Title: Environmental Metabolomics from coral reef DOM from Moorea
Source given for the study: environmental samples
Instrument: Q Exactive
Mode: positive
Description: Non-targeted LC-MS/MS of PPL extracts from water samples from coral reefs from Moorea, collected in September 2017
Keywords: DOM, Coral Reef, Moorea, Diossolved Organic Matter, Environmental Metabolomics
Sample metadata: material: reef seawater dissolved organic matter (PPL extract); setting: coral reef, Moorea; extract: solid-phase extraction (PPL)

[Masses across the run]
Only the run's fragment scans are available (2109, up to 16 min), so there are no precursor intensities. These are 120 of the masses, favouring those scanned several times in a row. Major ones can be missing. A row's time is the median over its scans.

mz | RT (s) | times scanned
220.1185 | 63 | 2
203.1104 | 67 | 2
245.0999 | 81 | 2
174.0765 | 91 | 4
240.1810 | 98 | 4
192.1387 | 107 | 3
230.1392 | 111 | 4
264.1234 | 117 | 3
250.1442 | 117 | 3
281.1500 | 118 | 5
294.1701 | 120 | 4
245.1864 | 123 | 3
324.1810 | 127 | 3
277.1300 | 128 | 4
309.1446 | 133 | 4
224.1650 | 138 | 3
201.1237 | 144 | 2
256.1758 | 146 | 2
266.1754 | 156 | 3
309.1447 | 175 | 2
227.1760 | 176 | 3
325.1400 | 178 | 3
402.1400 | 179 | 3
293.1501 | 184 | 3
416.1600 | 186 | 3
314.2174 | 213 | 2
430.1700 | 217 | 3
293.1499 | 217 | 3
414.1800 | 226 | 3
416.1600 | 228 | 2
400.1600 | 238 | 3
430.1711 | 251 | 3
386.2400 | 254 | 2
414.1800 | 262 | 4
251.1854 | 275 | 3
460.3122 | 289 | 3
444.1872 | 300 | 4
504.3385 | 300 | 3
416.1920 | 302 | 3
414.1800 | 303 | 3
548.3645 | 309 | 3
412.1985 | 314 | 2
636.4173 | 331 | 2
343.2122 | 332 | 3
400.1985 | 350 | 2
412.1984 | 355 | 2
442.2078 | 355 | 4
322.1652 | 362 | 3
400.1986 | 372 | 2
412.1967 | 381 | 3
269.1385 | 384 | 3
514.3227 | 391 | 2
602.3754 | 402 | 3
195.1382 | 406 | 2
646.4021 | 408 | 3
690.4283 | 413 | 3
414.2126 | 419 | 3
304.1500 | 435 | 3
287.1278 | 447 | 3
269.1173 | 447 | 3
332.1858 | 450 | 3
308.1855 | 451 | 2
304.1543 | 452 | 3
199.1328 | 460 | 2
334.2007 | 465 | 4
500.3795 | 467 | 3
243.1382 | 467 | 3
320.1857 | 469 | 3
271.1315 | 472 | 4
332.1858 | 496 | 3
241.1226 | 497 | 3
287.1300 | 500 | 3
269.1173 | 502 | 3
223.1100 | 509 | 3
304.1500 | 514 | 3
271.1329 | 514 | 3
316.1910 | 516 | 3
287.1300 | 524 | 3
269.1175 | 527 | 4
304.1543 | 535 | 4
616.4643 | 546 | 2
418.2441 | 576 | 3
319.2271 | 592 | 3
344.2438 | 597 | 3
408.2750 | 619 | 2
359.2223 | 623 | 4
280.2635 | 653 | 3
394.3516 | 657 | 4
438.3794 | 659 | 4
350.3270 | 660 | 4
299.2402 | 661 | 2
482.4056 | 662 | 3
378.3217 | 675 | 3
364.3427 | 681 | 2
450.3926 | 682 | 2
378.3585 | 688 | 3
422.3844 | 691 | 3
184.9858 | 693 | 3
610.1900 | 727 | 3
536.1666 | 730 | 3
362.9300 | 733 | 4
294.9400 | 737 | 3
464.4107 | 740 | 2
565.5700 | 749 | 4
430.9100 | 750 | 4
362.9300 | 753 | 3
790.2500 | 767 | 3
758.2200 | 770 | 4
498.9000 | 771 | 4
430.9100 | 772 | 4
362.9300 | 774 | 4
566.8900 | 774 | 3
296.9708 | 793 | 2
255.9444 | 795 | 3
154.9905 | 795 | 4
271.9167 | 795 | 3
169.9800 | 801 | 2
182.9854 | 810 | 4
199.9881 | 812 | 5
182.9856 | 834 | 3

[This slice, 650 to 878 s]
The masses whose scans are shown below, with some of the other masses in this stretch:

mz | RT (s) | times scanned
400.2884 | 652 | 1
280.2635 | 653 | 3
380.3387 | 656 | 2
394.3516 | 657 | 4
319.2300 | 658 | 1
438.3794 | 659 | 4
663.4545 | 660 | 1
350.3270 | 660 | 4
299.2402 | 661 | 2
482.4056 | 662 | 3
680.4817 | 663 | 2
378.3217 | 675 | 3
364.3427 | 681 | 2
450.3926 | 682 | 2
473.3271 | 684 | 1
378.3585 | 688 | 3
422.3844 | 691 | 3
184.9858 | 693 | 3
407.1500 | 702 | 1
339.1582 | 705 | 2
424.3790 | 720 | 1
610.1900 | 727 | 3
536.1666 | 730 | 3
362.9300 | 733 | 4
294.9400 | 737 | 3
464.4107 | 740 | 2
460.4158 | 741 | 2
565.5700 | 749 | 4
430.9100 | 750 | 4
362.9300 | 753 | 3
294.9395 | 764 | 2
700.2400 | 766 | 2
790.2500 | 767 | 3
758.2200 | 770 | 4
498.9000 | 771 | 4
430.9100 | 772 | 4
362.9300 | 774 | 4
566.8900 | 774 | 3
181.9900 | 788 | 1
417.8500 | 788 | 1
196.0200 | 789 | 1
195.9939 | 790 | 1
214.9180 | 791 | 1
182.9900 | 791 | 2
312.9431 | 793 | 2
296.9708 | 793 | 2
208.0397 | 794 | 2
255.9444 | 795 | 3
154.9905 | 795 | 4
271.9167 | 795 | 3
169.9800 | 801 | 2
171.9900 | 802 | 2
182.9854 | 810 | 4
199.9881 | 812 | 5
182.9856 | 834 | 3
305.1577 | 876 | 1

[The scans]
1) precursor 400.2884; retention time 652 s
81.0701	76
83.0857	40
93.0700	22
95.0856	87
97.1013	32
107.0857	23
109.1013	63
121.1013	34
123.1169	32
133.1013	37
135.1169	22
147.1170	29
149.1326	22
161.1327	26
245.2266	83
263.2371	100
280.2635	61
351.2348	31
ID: Level 4: C22H41NO3S | [M+H]+.
Peak assignments:
m/z 81.0701 C6H9+
m/z 83.0857 C6H11+
m/z 93.0700 C7H9+
m/z 95.0856 C7H11+
m/z 97.1013 C7H13+
m/z 107.0857 C8H11+
m/z 109.1013 C8H13+
m/z 121.1013 C9H13+
m/z 123.1169 C9H15+
m/z 133.1013 C10H13+
m/z 135.1169 C10H15+
m/z 147.1170 C11H15+
m/z 149.1326 C11H17+
m/z 161.1327 C12H17+
m/z 245.2266 C18H29+
m/z 263.2371 C18H31O+
m/z 280.2635 C18H34NO+
m/z 351.2348 C21H35O2S+

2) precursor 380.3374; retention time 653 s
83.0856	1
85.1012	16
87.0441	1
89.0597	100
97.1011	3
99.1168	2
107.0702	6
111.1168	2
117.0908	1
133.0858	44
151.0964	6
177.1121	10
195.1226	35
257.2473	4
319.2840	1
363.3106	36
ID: Likely 3,6,9,12-Tetraoxatetracosan-1-ol, CCCCCCCCCCCCOCCOCCOCCOCCO or a close isomer (C20H42O5, [M+NH4]+).
Peak assignments:
m/z 85.1012 C6H13+
m/z 107.0702 C4H11O3+
m/z 151.0964 C6H15O4+
m/z 195.1226 C8H19O5+
m/z 363.3106 C20H43O5+

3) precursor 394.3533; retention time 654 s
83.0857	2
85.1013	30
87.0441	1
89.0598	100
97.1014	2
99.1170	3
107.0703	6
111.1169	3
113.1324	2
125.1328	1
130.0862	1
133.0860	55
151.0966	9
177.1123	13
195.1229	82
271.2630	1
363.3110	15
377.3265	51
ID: Precursor loses NH3 to 377.3265, CH5N to 363.3110. Low-mass fragments fit 151.0966 C6H15O4+, 133.0860 C6H13O3+, 107.0703 C4H11O3+, 89.0598 C4H9O2+, 85.1013 C6H13+.

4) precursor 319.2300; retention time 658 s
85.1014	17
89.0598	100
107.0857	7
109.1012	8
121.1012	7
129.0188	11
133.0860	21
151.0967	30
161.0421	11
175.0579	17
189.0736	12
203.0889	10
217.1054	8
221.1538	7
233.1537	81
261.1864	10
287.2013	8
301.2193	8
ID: Best ion formula, uncertain: C17H35O3S+. This spectrum alone may not be enough to confirm it.

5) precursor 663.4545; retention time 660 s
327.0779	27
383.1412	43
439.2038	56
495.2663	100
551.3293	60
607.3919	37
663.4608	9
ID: [M+H]+ of Tris(2,4-di-tert-butylphenyl)phosphate (C42H63O4P); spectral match. CC(C)(C)c1ccc(OP(=O)(Oc2ccc(C(C)(C)C)cc2C(C)(C)C)Oc2ccc(C(C)(C)C)cc2C(C)(C)C)c(C(C)(C)C)c1.
Peak assignments:
m/z 383.1412 C22H24O4P+
m/z 439.2038 C26H32O4P+
m/z 495.2663 C30H40O4P+
m/z 551.3293 C34H48O4P+
m/z 607.3919 C38H56O4P+
m/z 663.4608 precursor

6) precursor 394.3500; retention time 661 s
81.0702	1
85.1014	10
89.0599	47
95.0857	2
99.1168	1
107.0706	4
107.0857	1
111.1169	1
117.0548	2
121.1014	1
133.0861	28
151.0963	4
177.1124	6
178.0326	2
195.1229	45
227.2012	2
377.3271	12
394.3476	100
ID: Low-mass fragments fit 133.0861 C6H13O3+, 107.0706 C4H11O3+, 89.0599 C4H9O2+, 85.1014 C6H13+.

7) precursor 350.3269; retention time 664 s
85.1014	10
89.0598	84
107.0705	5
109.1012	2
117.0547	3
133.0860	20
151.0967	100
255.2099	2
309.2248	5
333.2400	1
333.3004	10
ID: [M+NH4]+ of C19H40O4; a weak lead is 2-[2-(2-tridecoxyethoxy)ethoxy]ethanol, CCCCCCCCCCCCCOCCOCCOCCO or something close to it.
Peak assignments:
m/z 85.1014 C6H13+
m/z 107.0705 C4H11O3+
m/z 151.0967 C6H15O4+
m/z 333.3004 C19H41O4+

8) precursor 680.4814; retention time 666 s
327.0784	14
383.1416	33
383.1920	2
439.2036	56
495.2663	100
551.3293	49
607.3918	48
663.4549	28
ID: Elutes with scan 5, and the two masses fit one molecule, C42H63O4P, as [M+H]+ there and [M+NH4]+ here. [M+NH4]+ of C42H63O4P, probably Tris(2,4-di-tert-butylphenyl)phosphate, CC(C)(C)c1ccc(OP(=O)(Oc2ccc(C(C)(C)C)cc2C(C)(C)C)Oc2ccc(C(C)(C)C)cc2C(C)(C)C)c(C(C)(C)C)c1.
Candidates for C42H63O4P [M+NH4]+, with the chance of each:
Tris(2,4-di-tert-butylphenyl)phosphate, CC(C)(C)c1ccc(OP(=O)(Oc2ccc(C(C)(C)C)cc2C(C)(C)C)Oc2ccc(C(C)(C)C)cc2C(C)(C)C)c(C(C)(C)C)c1: 0.76
not listed: 0.24
Peak assignments:
m/z 327.0784 C18H16O4P+
m/z 383.1416 C22H24O4P+
m/z 439.2036 C26H32O4P+
m/z 495.2663 C30H40O4P+
m/z 551.3293 C34H48O4P+
m/z 607.3918 C38H56O4P+
m/z 663.4549 C42H64O4P+

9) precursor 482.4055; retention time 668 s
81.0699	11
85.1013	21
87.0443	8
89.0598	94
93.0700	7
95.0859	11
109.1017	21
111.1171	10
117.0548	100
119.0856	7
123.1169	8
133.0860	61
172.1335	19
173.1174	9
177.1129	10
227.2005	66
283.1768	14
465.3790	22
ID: Likely formula C25H52O7 ([M+NH4]+, ion C25H56NO7+). A better scan would help confirm this.
Peak assignments:
m/z 81.0699 C6H9+
m/z 85.1013 C6H13+
m/z 87.0443 C4H7O2+
m/z 93.0700 C7H9+
m/z 95.0859 C7H11+
m/z 109.1017 C8H13+
m/z 111.1171 C8H15+
m/z 117.0548 C5H9O3+
m/z 119.0856 C9H11+
m/z 123.1169 C9H15+
m/z 172.1335 C9H18NO2+
m/z 173.1174 C9H17O3+
m/z 227.2005 C14H27O2+
m/z 465.3790 C25H53O7+

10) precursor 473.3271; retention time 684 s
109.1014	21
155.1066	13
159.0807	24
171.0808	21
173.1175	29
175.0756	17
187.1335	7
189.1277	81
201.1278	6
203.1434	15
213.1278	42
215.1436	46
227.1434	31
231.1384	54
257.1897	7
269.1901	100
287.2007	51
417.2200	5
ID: Best ion formula, uncertain: C29H45O5+.
Peak assignments:
m/z 109.1014 C8H13+
m/z 155.1066 C9H15O2+
m/z 159.0807 C11H11O+
m/z 171.0808 C12H11O+
m/z 173.1175 C9H17O3+
m/z 175.0756 C11H11O2+
m/z 187.1335 C10H19O3+
m/z 189.1277 C13H17O+
m/z 201.1278 C14H17O+
m/z 203.1434 C14H19O+
m/z 213.1278 C15H17O+
m/z 215.1436 C15H19O+
m/z 227.1434 C16H19O+
m/z 231.1384 C15H19O2+
m/z 257.1897 C18H25O+
m/z 269.1901 C19H25O+
m/z 287.2007 C19H27O2+

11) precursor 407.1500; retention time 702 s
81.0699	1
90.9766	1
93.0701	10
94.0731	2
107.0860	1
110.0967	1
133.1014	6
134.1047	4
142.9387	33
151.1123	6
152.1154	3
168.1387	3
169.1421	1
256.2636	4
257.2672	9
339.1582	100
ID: Low-mass fragments fit 151.1123 C10H15O+, 133.1014 C10H13+, 93.0701 C7H9+.

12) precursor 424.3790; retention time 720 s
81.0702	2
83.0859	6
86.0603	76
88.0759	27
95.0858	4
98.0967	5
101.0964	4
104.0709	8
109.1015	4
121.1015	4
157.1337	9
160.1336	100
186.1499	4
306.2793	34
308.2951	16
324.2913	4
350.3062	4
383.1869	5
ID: Likely formula C26H49NO3 ([M+H]+, ion C26H50NO3+).
Peak assignments:
m/z 83.0859 C6H11+
m/z 86.0603 C4H8NO+
m/z 88.0759 C4H10NO+
m/z 95.0858 C7H11+
m/z 98.0967 C6H12N+
m/z 104.0709 C4H10NO2+
m/z 160.1336 C8H18NO2+
m/z 306.2793 C20H36NO+
m/z 308.2951 C20H38NO+
m/z 350.3062 C22H40NO2+

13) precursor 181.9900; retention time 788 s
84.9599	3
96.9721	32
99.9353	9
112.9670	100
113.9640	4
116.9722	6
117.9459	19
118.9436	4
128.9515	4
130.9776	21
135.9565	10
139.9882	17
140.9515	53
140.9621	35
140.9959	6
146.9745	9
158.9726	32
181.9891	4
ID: Likely inorganic or metal-containing ion.

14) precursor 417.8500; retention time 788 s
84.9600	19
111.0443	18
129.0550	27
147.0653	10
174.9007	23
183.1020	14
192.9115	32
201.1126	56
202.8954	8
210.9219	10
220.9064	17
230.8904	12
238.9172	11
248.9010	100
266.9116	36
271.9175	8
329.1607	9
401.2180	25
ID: Likely inorganic or metal-containing ion.

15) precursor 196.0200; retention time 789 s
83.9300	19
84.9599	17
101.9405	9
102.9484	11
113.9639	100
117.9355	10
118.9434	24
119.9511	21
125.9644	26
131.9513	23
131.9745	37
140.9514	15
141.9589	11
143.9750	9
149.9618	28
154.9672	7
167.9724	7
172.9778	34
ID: Likely inorganic or metal-containing ion.

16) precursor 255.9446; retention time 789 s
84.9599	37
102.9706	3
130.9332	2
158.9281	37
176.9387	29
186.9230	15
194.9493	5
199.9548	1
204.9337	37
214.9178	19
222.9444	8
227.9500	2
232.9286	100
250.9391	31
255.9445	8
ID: Likely inorganic or metal-containing ion.

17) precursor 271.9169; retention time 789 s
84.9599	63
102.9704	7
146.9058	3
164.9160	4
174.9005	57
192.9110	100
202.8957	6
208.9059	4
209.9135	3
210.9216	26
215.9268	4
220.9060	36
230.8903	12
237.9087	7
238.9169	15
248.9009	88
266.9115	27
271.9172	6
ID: Likely inorganic or metal-containing ion.

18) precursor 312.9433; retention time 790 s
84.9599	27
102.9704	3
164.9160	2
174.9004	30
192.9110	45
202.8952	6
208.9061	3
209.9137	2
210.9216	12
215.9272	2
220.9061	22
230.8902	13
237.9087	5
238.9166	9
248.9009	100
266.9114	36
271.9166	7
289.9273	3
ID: Likely inorganic or metal-containing ion.

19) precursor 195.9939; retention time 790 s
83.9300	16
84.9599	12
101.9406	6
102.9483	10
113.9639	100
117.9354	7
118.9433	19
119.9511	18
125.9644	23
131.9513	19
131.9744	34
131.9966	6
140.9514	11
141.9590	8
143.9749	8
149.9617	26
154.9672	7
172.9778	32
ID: Likely inorganic or metal-containing ion.

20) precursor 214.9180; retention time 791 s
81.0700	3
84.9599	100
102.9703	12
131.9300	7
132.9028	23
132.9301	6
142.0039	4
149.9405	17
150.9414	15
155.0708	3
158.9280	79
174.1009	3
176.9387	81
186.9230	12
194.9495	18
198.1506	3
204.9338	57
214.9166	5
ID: Likely inorganic or metal-containing ion.

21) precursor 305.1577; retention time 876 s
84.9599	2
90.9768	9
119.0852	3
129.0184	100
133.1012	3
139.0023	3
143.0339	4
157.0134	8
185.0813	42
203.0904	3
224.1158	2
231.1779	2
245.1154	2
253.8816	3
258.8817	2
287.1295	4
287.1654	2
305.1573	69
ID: Low-mass fragments fit 129.0184 C5H5O4+. Candidate ion formulas, none certain: C12H26NaO7+, score 0.47.

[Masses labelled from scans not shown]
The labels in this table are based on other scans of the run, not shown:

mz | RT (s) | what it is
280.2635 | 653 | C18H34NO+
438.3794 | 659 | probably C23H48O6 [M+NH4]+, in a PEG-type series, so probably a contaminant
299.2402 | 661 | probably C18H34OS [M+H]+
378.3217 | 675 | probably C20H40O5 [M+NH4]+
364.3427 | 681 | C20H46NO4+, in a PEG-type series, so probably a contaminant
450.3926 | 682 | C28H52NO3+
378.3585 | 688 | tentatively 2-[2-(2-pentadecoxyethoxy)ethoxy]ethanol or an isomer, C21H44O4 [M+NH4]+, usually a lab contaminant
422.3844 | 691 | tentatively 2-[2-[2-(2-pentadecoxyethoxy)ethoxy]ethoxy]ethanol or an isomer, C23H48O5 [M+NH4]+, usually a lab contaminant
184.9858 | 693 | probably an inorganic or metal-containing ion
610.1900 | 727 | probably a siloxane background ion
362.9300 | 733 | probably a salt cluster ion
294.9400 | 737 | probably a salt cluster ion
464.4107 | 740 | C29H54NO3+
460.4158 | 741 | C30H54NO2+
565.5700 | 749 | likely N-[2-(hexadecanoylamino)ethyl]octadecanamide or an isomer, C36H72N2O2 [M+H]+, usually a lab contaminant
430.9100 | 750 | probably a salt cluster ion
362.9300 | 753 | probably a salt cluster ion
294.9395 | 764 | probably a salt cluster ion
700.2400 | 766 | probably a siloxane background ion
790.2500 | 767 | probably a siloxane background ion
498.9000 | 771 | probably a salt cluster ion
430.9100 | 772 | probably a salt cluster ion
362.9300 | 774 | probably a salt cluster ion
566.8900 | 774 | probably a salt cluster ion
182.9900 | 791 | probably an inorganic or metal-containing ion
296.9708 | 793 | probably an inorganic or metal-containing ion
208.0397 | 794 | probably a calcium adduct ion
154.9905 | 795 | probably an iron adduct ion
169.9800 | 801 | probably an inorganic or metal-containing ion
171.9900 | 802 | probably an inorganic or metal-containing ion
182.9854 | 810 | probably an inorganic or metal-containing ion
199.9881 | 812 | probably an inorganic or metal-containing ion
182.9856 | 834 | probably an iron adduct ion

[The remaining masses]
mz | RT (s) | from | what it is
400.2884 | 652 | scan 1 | probably C22H41NO3S [M+H]+
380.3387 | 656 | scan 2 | likely 3,6,9,12-Tetraoxatetracosan-1-ol or an isomer, C20H42O5 [M+NH4]+, usually a lab contaminant
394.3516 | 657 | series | likely an ethoxylated polymer, in a series with steps of C2H4O
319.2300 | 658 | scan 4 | tentatively C17H35O3S+
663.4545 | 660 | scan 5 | putatively Tris(2,4-di-tert-butylphenyl)phosphate, C42H63O4P [M+H]+, usually a lab contaminant
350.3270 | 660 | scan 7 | tentatively 2-[2-(2-tridecoxyethoxy)ethoxy]ethanol or an isomer, C19H40O4 [M+NH4]+, usually a lab contaminant
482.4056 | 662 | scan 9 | probably C25H52O7 [M+NH4]+, in a PEG-type series, so probably a contaminant
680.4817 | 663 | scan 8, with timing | probably [M+NH4]+ of the molecule that gives 663.4545 (putatively Tris(2,4-di-tert-butylphenyl)phosphate), usually a lab contaminant
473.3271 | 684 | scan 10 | tentatively C29H45O5+
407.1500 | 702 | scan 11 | unlabelled
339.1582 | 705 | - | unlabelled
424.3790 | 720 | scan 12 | probably C26H49NO3 [M+H]+
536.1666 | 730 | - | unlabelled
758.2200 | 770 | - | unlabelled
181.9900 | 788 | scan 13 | probably an inorganic or metal-containing ion
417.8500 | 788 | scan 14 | probably an inorganic or metal-containing ion
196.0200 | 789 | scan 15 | probably an inorganic or metal-containing ion
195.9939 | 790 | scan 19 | probably an inorganic or metal-containing ion
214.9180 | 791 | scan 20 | probably an inorganic or metal-containing ion
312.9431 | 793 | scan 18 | probably an inorganic or metal-containing ion
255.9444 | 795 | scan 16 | probably an inorganic or metal-containing ion
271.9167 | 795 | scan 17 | probably an inorganic or metal-containing ion
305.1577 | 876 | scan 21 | unlabelled

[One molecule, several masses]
- At 660 s, 2 masses probably come from one molecule, putatively Tris(2,4-di-tert-butylphenyl)phosphate (C42H63O4P), usually a lab contaminant: 663.4545 [M+H]+ and 680.4817 [M+NH4]+.